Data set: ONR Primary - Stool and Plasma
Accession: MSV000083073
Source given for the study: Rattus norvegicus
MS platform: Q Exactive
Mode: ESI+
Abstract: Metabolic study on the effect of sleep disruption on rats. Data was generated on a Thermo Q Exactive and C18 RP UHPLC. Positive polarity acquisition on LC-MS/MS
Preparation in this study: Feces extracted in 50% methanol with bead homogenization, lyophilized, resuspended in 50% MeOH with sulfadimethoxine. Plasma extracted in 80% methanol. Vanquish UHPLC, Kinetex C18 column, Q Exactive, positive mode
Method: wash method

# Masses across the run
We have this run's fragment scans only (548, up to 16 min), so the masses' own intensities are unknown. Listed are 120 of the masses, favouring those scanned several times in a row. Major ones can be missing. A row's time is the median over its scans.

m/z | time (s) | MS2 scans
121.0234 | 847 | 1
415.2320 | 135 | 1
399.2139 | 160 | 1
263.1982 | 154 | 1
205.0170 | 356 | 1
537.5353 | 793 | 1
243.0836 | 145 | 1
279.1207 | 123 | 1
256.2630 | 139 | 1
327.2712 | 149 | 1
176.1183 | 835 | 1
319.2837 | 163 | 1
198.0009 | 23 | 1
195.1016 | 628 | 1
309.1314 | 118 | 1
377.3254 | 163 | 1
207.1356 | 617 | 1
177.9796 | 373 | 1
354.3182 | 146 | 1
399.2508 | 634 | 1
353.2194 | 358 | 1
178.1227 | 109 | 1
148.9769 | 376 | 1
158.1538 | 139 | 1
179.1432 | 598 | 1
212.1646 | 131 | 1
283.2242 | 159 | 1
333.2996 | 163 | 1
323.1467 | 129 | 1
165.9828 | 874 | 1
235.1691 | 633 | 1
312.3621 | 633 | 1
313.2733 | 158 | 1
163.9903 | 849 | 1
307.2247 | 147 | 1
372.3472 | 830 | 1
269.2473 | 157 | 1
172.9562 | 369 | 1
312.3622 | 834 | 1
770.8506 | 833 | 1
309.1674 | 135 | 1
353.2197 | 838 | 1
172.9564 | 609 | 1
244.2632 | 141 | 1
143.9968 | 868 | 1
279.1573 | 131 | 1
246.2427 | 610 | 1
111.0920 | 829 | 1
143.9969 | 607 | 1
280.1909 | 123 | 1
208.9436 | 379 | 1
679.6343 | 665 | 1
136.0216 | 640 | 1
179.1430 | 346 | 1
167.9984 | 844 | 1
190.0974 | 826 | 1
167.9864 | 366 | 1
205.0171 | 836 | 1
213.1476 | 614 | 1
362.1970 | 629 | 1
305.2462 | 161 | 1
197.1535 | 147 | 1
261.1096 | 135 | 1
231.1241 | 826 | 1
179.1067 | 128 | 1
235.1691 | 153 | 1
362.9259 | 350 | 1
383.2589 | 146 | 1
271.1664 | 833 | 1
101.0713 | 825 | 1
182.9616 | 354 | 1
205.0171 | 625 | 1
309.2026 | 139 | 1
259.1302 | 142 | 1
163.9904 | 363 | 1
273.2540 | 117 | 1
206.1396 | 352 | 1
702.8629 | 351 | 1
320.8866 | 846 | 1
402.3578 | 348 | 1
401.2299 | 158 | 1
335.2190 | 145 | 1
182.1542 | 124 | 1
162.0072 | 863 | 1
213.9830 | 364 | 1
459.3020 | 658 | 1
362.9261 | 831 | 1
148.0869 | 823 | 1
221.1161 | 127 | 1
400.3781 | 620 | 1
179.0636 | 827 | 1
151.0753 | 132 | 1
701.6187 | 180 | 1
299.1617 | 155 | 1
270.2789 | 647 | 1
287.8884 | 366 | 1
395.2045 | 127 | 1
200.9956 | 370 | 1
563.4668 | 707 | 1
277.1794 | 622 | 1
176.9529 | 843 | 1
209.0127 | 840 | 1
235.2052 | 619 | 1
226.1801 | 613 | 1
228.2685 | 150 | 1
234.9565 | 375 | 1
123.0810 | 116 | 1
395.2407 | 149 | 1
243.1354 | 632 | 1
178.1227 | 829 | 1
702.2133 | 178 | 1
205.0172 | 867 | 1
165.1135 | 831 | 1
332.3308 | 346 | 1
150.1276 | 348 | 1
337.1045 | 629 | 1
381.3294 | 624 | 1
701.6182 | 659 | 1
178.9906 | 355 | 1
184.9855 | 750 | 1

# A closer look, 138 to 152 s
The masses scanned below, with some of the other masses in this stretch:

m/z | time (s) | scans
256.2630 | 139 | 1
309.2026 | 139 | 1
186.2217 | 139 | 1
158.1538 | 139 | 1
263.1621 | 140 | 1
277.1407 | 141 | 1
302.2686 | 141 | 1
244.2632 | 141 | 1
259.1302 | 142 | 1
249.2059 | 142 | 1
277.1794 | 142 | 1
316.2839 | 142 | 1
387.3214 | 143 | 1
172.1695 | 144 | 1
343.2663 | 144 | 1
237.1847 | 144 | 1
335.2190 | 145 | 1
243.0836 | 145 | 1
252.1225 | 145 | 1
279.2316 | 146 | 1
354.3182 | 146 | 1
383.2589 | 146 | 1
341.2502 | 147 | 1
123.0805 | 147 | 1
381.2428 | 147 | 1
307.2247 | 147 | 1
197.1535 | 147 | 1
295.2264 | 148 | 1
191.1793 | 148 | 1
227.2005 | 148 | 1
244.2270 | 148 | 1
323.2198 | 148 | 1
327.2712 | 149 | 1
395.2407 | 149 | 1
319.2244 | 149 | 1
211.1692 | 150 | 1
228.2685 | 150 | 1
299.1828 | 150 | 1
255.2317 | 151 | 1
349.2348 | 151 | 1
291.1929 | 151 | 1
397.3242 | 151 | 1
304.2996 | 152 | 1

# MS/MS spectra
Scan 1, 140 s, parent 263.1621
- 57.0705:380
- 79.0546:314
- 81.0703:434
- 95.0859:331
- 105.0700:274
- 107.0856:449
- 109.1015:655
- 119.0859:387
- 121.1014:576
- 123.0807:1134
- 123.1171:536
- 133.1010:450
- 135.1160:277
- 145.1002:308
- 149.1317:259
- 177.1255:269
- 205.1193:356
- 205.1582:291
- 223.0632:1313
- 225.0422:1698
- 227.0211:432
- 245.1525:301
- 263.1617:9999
Likely siloxane background ion. A better scan would help confirm this.

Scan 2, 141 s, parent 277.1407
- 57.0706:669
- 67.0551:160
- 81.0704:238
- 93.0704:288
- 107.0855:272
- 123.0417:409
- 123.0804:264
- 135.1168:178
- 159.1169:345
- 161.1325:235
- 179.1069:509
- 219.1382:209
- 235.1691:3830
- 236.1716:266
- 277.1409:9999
The ion is C14H22NaO4+. Another ion of the same compound would help confirm this.

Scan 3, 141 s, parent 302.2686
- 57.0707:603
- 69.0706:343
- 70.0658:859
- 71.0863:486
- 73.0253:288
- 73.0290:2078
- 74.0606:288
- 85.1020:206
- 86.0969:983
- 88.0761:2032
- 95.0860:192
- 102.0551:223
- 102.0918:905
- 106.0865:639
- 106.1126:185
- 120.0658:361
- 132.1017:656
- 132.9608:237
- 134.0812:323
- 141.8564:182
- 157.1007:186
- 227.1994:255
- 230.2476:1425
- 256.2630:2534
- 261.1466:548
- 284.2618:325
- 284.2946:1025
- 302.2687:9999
Best ion formula, uncertain: C17H36NO3+. This spectrum alone may not be enough to confirm it.
Peaks: m/z 57.0707 C4H9+; m/z 69.0706 C5H9+; m/z 70.0658 C4H8N+; m/z 71.0863 C5H11+; m/z 73.0290 C3H5O2+; m/z 74.0606 C3H8NO+; m/z 85.1020 C6H13+; m/z 86.0969 C5H12N+; m/z 88.0761 C4H10NO+; m/z 95.0860 C7H11+; m/z 102.0551 C4H8NO2+; m/z 102.0918 C5H12NO+; m/z 106.0865 C4H12NO2+; m/z 120.0658 C4H10NO3+; m/z 132.1017 C6H14NO2+; m/z 134.0812 C5H12NO3+; m/z 230.2476 C14H32NO+; m/z 302.2687 C17H36NO3+ precursor

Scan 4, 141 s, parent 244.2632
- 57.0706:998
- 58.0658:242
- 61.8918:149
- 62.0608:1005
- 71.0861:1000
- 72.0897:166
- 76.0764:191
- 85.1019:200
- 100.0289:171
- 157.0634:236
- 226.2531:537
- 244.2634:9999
Likely formula C15H33NO ([M+H]+, ion C15H34NO+).
Ranked candidates for C15H33NO [M+H]+: 15% 2-(tridecan-2-ylamino)ethanol, CCCCCCCCCCCC(C)NCCO; 85% not listed
Peaks: m/z 57.0706 C4H9+; m/z 58.0658 C3H8N+; m/z 62.0608 C2H8NO+; m/z 71.0861 C5H11+; m/z 76.0764 C3H10NO+; m/z 85.1019 C6H13+; m/z 226.2531 C15H32N+; m/z 244.2634 C15H34NO+ precursor

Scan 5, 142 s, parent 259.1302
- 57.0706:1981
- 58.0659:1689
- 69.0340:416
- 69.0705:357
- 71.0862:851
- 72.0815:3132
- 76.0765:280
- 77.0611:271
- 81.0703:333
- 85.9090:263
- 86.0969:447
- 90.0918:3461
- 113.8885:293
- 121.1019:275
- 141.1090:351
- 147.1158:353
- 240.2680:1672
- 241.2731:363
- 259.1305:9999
Small ions: 121.1019 C9H13+, 90.0918 C4H12NO+, 86.0969 C5H12N+, 81.0703 C6H9+, 72.0815 C4H10N+, 71.0862 C5H11+, 69.0705 C5H9+, 69.0340 C4H5O+. No formula scored well. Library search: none.

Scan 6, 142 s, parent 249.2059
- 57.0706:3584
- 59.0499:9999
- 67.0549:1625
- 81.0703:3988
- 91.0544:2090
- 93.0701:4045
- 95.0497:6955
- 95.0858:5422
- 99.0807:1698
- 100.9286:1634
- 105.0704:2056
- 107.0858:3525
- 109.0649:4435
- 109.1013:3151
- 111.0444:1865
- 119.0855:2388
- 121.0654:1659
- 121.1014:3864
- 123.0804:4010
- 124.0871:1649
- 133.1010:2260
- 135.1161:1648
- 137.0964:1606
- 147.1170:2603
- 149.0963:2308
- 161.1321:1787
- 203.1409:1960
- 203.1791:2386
Best ion formula, uncertain: C13H29O4+.
Ranked candidates for C13H28O4 [M+H]+: 7% 4,4-bis(3-hydroxypropyl)heptane-1,5-diol, CCC(O)C(CCCO)(CCCO)CCCO; 5% 4,4-bis(2-hydroxypropan-2-yl)heptane-2,6-diol, CC(O)CC(CC(C)O)(C(C)(C)O)C(C)(C)O; 88% not listed
Peaks: m/z 57.0706 C4H9+; m/z 59.0499 C3H7O+; m/z 67.0549 C5H7+; m/z 81.0703 C6H9+; m/z 91.0544 C7H7+; m/z 93.0701 C7H9+; m/z 95.0497 C6H7O+; m/z 95.0858 C7H11+; m/z 99.0807 C6H11O+; m/z 105.0704 C8H9+; m/z 107.0858 C8H11+; m/z 109.0649 C7H9O+; m/z 109.1013 C8H13+; m/z 119.0855 C9H11+; m/z 121.1014 C9H13+; m/z 123.0804 C8H11O+; m/z 133.1010 C10H13+; m/z 147.1170 C11H15+; m/z 161.1321 C12H17+

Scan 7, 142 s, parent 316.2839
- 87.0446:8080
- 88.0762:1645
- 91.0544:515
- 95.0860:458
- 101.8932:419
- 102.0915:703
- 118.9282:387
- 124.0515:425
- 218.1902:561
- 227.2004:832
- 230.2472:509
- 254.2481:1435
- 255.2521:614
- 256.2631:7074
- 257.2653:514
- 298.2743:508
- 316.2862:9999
Tentatively 2-[dodecyl(2-hydroxyethyl)amino]ethyl acetate, CCCCCCCCCCCCN(CCO)CCOC(C)=O or a related isomer (C18H37NO3, [M+H]+).
Peaks: m/z 87.0446 C4H7O2+; m/z 88.0762 C4H10NO+; m/z 91.0544 C7H7+; m/z 95.0860 C7H11+; m/z 102.0915 C5H12NO+; m/z 218.1902 C15H24N+; m/z 227.2004 C14H27O2+; m/z 254.2481 C16H32NO+; m/z 298.2743 C18H36NO2+; m/z 316.2862 C18H38NO3+ precursor

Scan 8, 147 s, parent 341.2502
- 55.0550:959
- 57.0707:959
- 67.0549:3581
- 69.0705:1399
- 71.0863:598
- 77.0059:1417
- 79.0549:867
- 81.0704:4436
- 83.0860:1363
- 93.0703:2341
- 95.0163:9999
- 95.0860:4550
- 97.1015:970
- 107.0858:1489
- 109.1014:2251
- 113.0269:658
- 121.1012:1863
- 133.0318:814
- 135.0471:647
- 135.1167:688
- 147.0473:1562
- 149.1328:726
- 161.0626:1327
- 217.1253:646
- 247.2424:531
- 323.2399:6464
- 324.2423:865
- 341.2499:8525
Mass differences fit H2O to 323.2399. Small ions: 149.1328 C11H17+, 135.1167 C10H15+, 121.1012 C9H13+, 109.1014 C8H13+, 107.0858 C8H11+, 97.1015 C7H13+, 95.0860 C7H11+, 93.0703 C7H9+, 83.0860 C6H11+, 81.0704 C6H9+, 79.0549 C6H7+, 69.0705 C5H9+, 67.0549 C5H7+. No formula scored well. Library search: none.

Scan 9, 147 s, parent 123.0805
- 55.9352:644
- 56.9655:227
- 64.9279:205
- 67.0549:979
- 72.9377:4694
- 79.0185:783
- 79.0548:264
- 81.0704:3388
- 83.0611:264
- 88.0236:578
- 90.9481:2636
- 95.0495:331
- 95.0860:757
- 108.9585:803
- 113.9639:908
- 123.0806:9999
Likely formula C8H10O ([M+H]+, ion C8H11O+).

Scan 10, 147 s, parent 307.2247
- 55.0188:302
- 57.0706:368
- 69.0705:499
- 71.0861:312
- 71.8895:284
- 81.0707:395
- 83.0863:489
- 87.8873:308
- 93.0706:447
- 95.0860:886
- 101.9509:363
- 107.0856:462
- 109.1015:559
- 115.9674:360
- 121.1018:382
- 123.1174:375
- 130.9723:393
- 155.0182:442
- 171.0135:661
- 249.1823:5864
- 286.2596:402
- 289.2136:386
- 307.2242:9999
Small ions: 123.1174 C9H15+, 109.1015 C8H13+, 107.0856 C8H11+, 95.0860 C7H11+, 93.0706 C7H9+, 71.0861 C5H11+, 69.0705 C5H9+, 57.0706 C4H9+. No formula scored well. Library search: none.

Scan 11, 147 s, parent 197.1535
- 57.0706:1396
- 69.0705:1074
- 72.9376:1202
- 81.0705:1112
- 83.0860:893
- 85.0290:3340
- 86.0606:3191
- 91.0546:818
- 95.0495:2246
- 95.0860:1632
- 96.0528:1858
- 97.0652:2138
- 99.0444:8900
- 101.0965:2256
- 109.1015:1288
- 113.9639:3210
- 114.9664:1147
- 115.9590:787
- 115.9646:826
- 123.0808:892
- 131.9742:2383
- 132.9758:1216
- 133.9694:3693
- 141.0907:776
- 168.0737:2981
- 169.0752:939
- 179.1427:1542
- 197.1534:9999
The ion is C12H21O2+.
Peaks: m/z 57.0706 C4H9+; m/z 69.0705 C5H9+; m/z 81.0705 C6H9+; m/z 83.0860 C6H11+; m/z 85.0290 C4H5O2+; m/z 91.0546 C7H7+; m/z 95.0495 C6H7O+; m/z 95.0860 C7H11+; m/z 97.0652 C6H9O+; m/z 99.0444 C5H7O2+; m/z 101.0965 C6H13O+; m/z 109.1015 C8H13+; m/z 123.0808 C8H11O+; m/z 141.0907 C8H13O2+; m/z 179.1427 C12H19O+; m/z 197.1534 C12H21O2+ precursor

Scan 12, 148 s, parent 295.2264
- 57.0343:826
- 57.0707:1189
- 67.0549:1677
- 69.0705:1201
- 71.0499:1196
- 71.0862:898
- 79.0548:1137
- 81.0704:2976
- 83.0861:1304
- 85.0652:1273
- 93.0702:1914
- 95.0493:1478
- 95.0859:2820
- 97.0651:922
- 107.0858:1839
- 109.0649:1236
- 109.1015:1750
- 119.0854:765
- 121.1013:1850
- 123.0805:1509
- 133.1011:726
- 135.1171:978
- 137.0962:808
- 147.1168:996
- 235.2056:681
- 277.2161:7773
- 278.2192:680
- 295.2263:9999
The ion is C18H31O3+.
Peaks: m/z 57.0343 C3H5O+; m/z 57.0707 C4H9+; m/z 67.0549 C5H7+; m/z 69.0705 C5H9+; m/z 71.0499 C4H7O+; m/z 71.0862 C5H11+; m/z 79.0548 C6H7+; m/z 81.0704 C6H9+; m/z 83.0861 C6H11+; m/z 85.0652 C5H9O+; m/z 93.0702 C7H9+; m/z 95.0493 C6H7O+; m/z 95.0859 C7H11+; m/z 97.0651 C6H9O+; m/z 107.0858 C8H11+; m/z 109.0649 C7H9O+; m/z 109.1015 C8H13+; m/z 119.0854 C9H11+; m/z 121.1013 C9H13+; m/z 123.0805 C8H11O+; m/z 133.1011 C10H13+; m/z 135.1171 C10H15+; m/z 137.0962 C9H13O+; m/z 147.1168 C11H15+; m/z 235.2056 C16H27O+; m/z 277.2161 C18H29O2+; m/z 295.2263 C18H31O3+ precursor

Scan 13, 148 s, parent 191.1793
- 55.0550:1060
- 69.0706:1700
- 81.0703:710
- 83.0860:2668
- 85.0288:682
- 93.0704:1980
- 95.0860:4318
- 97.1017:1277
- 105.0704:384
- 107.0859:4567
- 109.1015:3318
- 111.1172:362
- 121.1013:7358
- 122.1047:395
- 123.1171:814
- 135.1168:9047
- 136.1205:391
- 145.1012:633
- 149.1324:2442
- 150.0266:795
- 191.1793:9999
The ion is C14H23+.
Peaks: m/z 55.0550 C4H7+; m/z 69.0706 C5H9+; m/z 81.0703 C6H9+; m/z 83.0860 C6H11+; m/z 93.0704 C7H9+; m/z 95.0860 C7H11+; m/z 97.1017 C7H13+; m/z 105.0704 C8H9+; m/z 107.0859 C8H11+; m/z 109.1015 C8H13+; m/z 111.1172 C8H15+; m/z 121.1013 C9H13+; m/z 123.1171 C9H15+; m/z 135.1168 C10H15+; m/z 149.1324 C11H17+; m/z 191.1793 C14H23+ precursor

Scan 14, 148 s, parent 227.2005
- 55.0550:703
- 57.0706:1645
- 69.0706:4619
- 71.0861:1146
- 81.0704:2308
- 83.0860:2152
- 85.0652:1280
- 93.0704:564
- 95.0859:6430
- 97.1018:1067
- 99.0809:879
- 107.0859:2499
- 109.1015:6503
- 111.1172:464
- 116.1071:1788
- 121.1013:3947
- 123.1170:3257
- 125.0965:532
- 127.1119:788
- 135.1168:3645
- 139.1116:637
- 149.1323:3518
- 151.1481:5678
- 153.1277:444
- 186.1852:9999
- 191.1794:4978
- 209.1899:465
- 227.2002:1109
The ion is C14H27O2+.
Peaks: m/z 55.0550 C4H7+; m/z 57.0706 C4H9+; m/z 69.0706 C5H9+; m/z 71.0861 C5H11+; m/z 81.0704 C6H9+; m/z 83.0860 C6H11+; m/z 85.0652 C5H9O+; m/z 93.0704 C7H9+; m/z 95.0859 C7H11+; m/z 97.1018 C7H13+; m/z 99.0809 C6H11O+; m/z 107.0859 C8H11+; m/z 109.1015 C8H13+; m/z 111.1172 C8H15+; m/z 121.1013 C9H13+; m/z 123.1170 C9H15+; m/z 125.0965 C8H13O+; m/z 127.1119 C8H15O+; m/z 139.1116 C9H15O+; m/z 149.1323 C11H17+; m/z 151.1481 C11H19+; m/z 153.1277 C10H17O+; m/z 191.1794 C14H23+; m/z 209.1899 C14H25O+; m/z 227.2002 C14H27O2+ precursor

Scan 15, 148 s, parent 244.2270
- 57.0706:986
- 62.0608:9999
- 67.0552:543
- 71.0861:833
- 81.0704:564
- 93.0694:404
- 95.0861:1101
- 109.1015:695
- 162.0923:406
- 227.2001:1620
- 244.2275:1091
N-lauroylethanolamine, CCCCCCCCCCCC(=O)NCCO or a close isomer (C14H29NO2, [M+H]+). Likely class: Organonitrogen compounds.
Peaks: m/z 57.0706 C4H9+; m/z 62.0608 C2H8NO+; m/z 67.0552 C5H7+; m/z 71.0861 C5H11+; m/z 81.0704 C6H9+; m/z 93.0694 C7H9+; m/z 95.0861 C7H11+; m/z 109.1015 C8H13+; m/z 227.2001 C14H27O2+; m/z 244.2275 C14H30NO2+ precursor

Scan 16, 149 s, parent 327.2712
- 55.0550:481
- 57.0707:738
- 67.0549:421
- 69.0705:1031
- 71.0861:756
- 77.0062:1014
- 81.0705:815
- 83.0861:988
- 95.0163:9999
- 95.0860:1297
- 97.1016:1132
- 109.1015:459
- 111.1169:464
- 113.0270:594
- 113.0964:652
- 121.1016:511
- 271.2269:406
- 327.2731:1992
Small ions: 121.1016 C9H13+, 113.0964 C7H13O+, 97.1016 C7H13+, 95.0860 C7H11+, 83.0861 C6H11+, 81.0705 C6H9+, 71.0861 C5H11+, 69.0705 C5H9+. No formula scored well. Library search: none.

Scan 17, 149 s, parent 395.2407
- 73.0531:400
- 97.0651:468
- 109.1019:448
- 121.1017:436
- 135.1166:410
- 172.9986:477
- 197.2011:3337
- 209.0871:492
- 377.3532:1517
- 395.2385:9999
Small ions: 121.1017 C9H13+, 109.1019 C8H13+, 97.0651 C6H9O+. No formula scored well. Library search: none.

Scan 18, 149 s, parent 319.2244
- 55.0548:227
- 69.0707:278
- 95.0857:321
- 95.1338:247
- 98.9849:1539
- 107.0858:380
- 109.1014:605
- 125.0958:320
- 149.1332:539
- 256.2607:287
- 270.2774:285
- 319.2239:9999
Best ion formula, uncertain: C18H32NaO3+. Another ion of the same compound would help confirm this.
Peaks: m/z 55.0548 C4H7+; m/z 69.0707 C5H9+; m/z 95.0857 C7H11+; m/z 107.0858 C8H11+; m/z 109.1014 C8H13+; m/z 125.0958 C8H13O+; m/z 149.1332 C11H17+; m/z 319.2239 C18H32NaO3+ precursor

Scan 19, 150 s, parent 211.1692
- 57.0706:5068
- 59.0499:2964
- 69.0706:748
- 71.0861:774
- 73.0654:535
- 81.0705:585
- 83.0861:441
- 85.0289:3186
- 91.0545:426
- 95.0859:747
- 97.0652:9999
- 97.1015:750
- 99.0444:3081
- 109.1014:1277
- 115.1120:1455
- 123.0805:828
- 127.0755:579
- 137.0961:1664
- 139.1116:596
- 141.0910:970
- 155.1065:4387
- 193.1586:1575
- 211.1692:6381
Likely formula C13H22O2 ([M+H]+, ion C13H23O2+).
Ranked candidates for C13H22O2 [M+H]+: 22% 2-heptyl-6-methyl-2,3-dihydropyran-4-one, CCCCCCCC1CC(=O)C=C(C)O1; 16% Cepanone, CCCCCCCCC1OC(C)=CC1=O; 62% not listed
Peaks: m/z 57.0706 C4H9+; m/z 59.0499 C3H7O+; m/z 69.0706 C5H9+; m/z 71.0861 C5H11+; m/z 73.0654 C4H9O+; m/z 81.0705 C6H9+; m/z 83.0861 C6H11+; m/z 85.0289 C4H5O2+; m/z 91.0545 C7H7+; m/z 95.0859 C7H11+; m/z 97.0652 C6H9O+; m/z 97.1015 C7H13+; m/z 99.0444 C5H7O2+; m/z 109.1014 C8H13+; m/z 115.1120 C7H15O+; m/z 123.0805 C8H11O+; m/z 127.0755 C7H11O2+; m/z 137.0961 C9H13O+; m/z 139.1116 C9H15O+; m/z 141.0910 C8H13O2+; m/z 155.1065 C9H15O2+; m/z 193.1586 C13H21O+; m/z 211.1692 C13H23O2+ precursor

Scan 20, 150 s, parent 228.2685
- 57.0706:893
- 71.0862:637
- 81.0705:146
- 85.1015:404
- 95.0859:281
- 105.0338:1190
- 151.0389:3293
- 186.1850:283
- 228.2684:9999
The ion is C15H34N+.

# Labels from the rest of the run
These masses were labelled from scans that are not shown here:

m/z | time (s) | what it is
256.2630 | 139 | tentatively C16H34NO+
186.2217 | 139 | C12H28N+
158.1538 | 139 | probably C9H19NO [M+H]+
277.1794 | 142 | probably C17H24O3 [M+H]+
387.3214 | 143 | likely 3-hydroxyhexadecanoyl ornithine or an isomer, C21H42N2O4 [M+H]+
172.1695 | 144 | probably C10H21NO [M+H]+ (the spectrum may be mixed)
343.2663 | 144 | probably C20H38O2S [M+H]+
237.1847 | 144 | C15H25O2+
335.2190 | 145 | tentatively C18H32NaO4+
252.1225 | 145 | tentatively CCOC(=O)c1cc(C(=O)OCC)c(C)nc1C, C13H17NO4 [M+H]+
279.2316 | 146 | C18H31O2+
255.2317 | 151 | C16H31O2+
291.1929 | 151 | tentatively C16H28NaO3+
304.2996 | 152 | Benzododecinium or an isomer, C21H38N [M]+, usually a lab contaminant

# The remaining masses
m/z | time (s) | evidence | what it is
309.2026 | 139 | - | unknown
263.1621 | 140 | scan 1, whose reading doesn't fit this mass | unknown
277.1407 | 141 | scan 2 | probably C14H22NaO4+
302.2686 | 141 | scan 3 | tentatively C17H36NO3+
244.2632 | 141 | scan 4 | probably C15H33NO [M+H]+
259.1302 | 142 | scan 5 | unknown
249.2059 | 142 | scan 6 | tentatively C13H29O4+
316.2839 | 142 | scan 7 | tentatively 2-[dodecyl(2-hydroxyethyl)amino]ethyl acetate or an isomer, C18H37NO3 [M+H]+, usually a lab contaminant
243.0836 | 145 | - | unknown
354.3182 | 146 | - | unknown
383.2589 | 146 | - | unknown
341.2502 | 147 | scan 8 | unknown
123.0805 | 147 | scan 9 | probably C8H10O [M+H]+
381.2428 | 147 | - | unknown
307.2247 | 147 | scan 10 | unknown
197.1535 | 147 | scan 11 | C12H21O2+
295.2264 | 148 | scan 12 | C18H31O3+
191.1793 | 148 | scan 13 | C14H23+
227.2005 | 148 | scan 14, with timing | probably [M+H-NH3]+ of the molecule that gives 244.2270 (N-lauroylethanolamine or an isomer)
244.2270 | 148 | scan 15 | N-lauroylethanolamine or an isomer, C14H29NO2 [M+H]+
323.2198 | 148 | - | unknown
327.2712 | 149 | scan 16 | unknown
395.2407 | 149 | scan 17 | unknown
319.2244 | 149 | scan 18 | tentatively C18H32NaO3+
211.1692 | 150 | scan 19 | probably C13H22O2 [M+H]+
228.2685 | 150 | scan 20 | probably C15H34N+
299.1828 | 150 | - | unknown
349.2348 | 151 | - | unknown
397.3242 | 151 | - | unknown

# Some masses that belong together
- At 148 s, 2 masses probably come from one molecule, N-lauroylethanolamine or an isomer (C14H29NO2): 244.2270 [M+H]+ and 227.2005 [M+H-NH3]+.